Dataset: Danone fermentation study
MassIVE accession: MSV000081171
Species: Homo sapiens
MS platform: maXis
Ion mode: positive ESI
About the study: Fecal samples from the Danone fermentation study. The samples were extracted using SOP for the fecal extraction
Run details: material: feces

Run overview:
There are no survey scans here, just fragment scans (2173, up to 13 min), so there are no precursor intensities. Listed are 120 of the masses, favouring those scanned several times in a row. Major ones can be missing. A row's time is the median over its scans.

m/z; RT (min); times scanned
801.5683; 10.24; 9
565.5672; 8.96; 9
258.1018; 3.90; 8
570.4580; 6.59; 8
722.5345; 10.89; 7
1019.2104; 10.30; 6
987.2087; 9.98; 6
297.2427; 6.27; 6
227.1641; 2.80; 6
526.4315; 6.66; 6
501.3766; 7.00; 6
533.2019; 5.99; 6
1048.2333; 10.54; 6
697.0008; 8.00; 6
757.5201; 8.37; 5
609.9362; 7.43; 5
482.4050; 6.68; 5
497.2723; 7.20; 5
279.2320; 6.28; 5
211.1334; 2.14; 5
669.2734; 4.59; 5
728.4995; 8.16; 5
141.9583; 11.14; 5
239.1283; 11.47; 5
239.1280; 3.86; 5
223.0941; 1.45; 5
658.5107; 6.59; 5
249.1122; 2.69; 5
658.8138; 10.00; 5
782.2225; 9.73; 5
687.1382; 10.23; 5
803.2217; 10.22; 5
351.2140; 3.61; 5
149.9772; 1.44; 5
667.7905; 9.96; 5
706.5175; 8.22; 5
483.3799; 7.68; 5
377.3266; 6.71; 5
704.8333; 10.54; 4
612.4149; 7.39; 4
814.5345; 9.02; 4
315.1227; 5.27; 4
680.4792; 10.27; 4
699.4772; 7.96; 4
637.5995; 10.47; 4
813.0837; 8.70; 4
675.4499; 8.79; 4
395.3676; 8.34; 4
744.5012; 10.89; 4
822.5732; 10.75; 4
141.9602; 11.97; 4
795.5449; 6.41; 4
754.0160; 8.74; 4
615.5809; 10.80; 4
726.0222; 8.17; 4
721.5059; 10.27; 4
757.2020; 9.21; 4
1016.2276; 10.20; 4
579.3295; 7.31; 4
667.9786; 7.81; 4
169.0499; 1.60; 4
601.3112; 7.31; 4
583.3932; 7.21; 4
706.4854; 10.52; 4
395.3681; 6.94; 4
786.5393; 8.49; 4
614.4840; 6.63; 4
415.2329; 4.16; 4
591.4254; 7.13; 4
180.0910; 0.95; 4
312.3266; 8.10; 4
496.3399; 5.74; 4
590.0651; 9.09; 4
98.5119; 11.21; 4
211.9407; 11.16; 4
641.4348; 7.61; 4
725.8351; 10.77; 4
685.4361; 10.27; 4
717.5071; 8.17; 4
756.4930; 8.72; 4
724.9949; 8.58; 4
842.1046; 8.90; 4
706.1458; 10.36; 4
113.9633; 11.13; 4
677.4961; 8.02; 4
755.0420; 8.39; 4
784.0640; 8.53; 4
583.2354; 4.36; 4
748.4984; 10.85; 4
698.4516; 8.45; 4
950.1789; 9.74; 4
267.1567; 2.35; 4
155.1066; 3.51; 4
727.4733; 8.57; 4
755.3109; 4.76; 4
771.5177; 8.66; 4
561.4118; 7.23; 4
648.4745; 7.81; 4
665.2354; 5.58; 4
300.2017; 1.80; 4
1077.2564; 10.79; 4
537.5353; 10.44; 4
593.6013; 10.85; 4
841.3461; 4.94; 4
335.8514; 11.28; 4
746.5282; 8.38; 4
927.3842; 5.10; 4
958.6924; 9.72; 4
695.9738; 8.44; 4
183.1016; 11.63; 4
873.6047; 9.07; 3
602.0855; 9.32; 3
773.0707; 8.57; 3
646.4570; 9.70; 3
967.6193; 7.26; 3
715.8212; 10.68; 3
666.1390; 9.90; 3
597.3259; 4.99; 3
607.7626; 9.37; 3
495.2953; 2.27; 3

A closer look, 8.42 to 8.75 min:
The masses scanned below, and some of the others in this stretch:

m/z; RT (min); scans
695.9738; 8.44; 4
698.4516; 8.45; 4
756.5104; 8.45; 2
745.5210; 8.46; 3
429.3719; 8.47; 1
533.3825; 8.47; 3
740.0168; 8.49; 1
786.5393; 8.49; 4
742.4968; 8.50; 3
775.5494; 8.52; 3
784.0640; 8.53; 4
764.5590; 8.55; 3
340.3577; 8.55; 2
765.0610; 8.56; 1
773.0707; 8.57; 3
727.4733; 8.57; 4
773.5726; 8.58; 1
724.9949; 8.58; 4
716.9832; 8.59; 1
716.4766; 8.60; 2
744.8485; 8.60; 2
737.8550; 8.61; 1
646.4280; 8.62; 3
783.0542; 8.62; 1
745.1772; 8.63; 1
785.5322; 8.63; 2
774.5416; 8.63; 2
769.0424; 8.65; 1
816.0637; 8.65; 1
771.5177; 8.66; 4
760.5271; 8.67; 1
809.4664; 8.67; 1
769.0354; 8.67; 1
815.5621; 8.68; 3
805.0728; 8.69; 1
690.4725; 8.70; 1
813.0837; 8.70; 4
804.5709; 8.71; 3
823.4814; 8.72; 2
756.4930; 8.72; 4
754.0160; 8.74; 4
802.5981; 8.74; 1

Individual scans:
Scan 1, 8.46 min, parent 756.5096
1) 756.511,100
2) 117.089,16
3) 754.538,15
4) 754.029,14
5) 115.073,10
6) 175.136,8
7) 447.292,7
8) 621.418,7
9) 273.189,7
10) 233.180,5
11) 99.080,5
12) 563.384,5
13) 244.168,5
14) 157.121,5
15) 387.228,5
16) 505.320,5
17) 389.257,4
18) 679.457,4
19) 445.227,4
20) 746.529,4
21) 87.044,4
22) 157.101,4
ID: Low-mass fragments fit 157.101 C12H13+, 87.044 C4H7O2+.

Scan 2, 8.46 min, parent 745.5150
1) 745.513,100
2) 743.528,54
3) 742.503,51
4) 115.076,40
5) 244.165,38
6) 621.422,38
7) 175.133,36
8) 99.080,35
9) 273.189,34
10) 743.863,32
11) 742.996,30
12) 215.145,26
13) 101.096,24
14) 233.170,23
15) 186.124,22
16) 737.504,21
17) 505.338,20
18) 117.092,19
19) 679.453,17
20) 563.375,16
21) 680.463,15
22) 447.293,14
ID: Low-mass fragments fit 117.092 C6H13O2+.

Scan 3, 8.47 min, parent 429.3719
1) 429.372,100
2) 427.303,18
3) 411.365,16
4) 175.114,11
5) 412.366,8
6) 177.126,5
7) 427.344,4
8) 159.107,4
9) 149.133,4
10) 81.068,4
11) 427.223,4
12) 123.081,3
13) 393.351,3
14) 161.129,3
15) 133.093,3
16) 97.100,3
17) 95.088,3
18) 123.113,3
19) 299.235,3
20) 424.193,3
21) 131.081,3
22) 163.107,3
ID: Ion formula probably C29H49O2+.

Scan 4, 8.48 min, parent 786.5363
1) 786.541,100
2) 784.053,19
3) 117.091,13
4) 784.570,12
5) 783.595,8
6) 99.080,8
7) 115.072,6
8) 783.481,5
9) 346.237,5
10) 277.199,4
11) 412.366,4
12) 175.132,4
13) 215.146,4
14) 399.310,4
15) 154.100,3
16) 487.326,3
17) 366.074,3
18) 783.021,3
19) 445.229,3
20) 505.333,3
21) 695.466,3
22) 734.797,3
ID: Ion formula probably C44H78NNaO7P+. Another ion of the same compound would help confirm this.

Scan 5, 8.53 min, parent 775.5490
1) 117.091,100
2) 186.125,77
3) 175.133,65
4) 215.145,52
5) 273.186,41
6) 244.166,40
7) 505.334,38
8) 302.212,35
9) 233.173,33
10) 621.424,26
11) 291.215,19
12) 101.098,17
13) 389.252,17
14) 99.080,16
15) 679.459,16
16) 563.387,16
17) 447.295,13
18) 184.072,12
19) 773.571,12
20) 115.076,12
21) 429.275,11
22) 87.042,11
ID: Low-mass fragments fit 117.091 C6H13O2+, 115.076 C6H11O2+.

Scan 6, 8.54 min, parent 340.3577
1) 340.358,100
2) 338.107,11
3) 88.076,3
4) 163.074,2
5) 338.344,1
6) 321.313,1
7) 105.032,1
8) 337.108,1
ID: Ion formula probably C22H46NO+.

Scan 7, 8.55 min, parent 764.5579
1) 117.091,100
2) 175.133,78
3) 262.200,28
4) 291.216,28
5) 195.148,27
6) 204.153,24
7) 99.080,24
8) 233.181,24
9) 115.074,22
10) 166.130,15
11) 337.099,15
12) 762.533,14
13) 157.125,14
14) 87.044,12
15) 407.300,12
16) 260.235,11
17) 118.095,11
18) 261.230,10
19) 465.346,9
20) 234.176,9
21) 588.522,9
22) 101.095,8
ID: A weak lead: PC O-36:6, C44H78NO7P, [M+H]+. A better scan would help confirm this. Estimated probability 0.69.
Assigned peaks:
m/z 465.346 C28H50O3P+
m/z 262.200 C13H28NO4+
m/z 175.133 C9H19O3+
m/z 117.091 C6H13O2+
m/z 101.095 C6H13O+
m/z 99.080 C6H11O+
m/z 87.044 C4H7O2+

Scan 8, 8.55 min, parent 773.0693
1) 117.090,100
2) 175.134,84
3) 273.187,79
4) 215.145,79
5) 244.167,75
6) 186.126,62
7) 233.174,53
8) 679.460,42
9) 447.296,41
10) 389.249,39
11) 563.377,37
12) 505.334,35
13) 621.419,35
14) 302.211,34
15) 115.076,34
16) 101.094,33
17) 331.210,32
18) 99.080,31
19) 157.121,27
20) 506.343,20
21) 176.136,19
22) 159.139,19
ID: Low-mass fragments fit 115.076 C6H11O2+.

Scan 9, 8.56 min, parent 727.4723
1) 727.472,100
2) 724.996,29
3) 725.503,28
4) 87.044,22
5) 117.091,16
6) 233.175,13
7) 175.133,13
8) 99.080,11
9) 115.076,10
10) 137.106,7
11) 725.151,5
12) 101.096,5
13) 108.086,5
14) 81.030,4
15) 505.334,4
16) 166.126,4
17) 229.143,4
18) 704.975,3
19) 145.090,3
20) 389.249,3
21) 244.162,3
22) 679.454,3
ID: Low-mass fragments fit 137.106 C8H13N2+, 117.091 C6H13O2+, 115.076 C6H11O2+, 99.080 C6H11O+, 87.044 C4H7O2+.

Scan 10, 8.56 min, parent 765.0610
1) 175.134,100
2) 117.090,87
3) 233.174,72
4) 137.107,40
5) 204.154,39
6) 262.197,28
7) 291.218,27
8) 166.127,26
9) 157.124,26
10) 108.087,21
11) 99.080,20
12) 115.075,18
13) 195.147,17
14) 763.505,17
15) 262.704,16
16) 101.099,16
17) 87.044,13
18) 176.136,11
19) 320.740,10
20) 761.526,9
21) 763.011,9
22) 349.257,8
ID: Low-mass fragments fit 137.107 C8H13N2+, 87.044 C4H7O2+.

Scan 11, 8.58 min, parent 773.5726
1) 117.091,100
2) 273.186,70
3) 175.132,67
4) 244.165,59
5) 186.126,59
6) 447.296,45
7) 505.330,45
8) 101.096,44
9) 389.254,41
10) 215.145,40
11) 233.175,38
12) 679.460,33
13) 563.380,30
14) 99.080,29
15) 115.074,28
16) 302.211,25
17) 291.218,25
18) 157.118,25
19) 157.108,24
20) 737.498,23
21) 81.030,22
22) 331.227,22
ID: Low-mass fragments fit 117.091 C6H13O2+.

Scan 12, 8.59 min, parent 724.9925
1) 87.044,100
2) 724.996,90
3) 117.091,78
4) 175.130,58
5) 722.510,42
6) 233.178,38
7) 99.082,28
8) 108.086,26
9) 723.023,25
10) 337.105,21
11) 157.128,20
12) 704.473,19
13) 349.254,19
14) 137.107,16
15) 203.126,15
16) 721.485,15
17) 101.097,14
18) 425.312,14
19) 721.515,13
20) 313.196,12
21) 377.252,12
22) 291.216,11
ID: Low-mass fragments fit 137.107 C8H13N2+, 117.091 C6H13O2+, 87.044 C4H7O2+.

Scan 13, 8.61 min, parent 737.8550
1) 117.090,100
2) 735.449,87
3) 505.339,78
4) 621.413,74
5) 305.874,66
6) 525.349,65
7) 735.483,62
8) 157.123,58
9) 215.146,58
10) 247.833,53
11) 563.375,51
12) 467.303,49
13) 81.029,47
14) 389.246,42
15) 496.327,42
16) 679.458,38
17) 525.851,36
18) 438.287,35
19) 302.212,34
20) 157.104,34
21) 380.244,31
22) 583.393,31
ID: Low-mass fragments fit 157.123 C9H17O2+.

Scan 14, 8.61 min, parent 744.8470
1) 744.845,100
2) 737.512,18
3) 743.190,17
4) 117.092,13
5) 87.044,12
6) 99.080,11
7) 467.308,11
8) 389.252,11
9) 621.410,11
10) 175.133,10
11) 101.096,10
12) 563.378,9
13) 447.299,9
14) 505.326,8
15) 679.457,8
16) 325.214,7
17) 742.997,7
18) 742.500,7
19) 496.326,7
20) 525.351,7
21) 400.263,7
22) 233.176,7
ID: Low-mass fragments fit 101.096 C6H13O+, 87.044 C4H7O2+.

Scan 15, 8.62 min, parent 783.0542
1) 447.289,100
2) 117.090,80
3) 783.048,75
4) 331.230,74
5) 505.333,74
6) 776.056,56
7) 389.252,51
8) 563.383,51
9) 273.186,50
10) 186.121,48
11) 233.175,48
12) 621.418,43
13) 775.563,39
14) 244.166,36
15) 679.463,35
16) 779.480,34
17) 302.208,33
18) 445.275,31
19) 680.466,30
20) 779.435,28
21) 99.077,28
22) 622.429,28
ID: Not annotated.

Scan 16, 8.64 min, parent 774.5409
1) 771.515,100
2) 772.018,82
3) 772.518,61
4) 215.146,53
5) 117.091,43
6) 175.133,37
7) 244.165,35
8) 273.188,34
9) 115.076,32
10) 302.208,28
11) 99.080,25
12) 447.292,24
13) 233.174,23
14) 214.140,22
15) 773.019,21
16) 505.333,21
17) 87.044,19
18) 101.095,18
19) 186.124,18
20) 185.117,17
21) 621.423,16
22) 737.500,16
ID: Low-mass fragments fit 117.091 C6H13O2+, 115.076 C6H11O2+, 87.044 C4H7O2+.

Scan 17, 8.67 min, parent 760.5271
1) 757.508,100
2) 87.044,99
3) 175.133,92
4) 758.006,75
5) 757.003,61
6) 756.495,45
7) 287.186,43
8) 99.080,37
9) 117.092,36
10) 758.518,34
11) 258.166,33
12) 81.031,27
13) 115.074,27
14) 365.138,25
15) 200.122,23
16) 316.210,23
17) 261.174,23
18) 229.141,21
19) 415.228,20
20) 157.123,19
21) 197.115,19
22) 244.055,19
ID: Low-mass fragments fit 157.123 C9H17O2+, 117.092 C6H13O2+, 87.044 C4H7O2+.

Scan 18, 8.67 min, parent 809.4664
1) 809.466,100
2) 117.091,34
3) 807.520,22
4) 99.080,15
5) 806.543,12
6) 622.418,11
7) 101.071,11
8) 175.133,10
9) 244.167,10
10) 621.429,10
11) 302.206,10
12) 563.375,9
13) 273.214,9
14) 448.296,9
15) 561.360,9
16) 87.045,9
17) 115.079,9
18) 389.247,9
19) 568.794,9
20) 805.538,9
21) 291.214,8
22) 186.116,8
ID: Ion formula probably C43H69O14+. A better scan would help confirm this.

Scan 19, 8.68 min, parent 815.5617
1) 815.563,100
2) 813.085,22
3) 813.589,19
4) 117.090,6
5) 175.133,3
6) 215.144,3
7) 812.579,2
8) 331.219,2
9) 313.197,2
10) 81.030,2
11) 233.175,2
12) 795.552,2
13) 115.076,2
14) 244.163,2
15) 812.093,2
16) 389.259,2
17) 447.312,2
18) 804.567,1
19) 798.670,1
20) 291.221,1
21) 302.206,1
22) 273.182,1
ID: Low-mass fragments fit 115.076 C6H11O2+.

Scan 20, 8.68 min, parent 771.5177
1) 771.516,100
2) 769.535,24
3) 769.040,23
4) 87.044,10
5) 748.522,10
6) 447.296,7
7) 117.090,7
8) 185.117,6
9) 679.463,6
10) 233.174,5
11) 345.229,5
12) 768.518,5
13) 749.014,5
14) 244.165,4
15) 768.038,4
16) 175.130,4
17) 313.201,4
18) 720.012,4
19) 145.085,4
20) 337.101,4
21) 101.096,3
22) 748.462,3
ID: Low-mass fragments fit 101.096 C6H13O+, 87.044 C4H7O2+.

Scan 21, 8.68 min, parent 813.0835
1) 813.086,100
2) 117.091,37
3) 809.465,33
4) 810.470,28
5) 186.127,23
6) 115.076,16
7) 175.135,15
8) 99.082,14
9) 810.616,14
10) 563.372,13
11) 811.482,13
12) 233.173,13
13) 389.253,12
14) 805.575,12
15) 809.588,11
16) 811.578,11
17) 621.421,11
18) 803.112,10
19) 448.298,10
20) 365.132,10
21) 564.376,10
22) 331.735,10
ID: Low-mass fragments fit 117.091 C6H13O2+, 115.076 C6H11O2+.

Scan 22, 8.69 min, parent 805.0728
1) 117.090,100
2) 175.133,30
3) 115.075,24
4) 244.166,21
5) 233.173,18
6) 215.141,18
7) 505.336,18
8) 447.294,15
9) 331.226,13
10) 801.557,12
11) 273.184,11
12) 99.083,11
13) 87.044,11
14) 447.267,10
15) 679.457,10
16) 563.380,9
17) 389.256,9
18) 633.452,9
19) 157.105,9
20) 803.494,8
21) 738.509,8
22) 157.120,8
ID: Low-mass fragments fit 115.075 C6H11O2+, 87.044 C4H7O2+.

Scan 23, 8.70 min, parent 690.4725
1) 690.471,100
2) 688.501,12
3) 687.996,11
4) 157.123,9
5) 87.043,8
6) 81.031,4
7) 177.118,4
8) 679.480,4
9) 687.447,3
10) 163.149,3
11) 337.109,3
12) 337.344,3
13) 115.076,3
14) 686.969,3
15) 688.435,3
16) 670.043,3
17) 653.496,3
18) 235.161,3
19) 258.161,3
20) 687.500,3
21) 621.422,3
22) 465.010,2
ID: Low-mass fragments fit 163.149 C12H19+, 87.043 C4H7O2+.

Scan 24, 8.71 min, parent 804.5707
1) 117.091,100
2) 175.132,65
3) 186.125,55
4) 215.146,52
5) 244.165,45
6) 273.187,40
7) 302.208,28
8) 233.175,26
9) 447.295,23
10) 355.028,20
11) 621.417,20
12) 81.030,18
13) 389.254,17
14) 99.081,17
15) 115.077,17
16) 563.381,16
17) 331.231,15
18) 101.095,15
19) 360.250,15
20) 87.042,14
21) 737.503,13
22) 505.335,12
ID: Low-mass fragments fit 99.081 C6H11O+.

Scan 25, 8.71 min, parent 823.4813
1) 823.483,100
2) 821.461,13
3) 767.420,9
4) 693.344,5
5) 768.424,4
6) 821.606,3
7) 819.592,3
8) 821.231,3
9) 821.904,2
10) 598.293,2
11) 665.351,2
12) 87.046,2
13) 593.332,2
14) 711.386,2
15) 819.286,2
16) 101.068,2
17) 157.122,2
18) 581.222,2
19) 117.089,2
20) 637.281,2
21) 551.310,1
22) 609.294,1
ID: Ion formula probably C42H72NaO14+.

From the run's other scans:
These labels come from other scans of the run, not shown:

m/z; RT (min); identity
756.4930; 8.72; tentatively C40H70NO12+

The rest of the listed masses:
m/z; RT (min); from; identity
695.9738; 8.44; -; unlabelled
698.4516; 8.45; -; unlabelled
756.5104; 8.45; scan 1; unlabelled
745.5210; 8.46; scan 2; unlabelled
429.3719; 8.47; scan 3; tentatively C29H49O2+
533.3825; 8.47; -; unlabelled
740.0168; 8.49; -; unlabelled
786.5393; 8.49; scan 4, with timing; probably [M+Na]+ of the molecule that gives 764.5590 (tentatively PC O-36:6)
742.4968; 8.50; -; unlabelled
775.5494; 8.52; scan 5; unlabelled
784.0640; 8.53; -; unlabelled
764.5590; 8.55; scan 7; tentatively PC O-36:6, C44H78NO7P [M+H]+
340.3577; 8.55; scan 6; tentatively C22H46NO+
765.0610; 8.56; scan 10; unlabelled
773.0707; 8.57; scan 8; unlabelled
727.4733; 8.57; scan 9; unlabelled
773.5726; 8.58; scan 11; unlabelled
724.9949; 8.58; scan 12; unlabelled
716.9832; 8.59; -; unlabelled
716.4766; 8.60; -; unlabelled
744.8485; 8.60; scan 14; unlabelled
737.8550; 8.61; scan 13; unlabelled
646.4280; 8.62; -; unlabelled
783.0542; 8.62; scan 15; unlabelled
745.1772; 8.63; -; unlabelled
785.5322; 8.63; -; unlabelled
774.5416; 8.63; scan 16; unlabelled
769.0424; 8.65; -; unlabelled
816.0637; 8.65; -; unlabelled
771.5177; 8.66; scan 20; unlabelled
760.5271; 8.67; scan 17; unlabelled
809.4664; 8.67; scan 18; tentatively C43H69O14+
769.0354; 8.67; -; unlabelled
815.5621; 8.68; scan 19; unlabelled
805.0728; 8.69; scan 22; unlabelled
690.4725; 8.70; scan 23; unlabelled
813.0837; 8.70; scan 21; unlabelled
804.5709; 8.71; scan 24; unlabelled
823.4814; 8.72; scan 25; tentatively C42H72NaO14+
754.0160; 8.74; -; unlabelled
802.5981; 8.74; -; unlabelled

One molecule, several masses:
- At 8.55 min, 2 masses probably come from one molecule, tentatively PC O-36:6 (C44H78NO7P): 764.5590 [M+H]+ and 786.5393 [M+Na]+.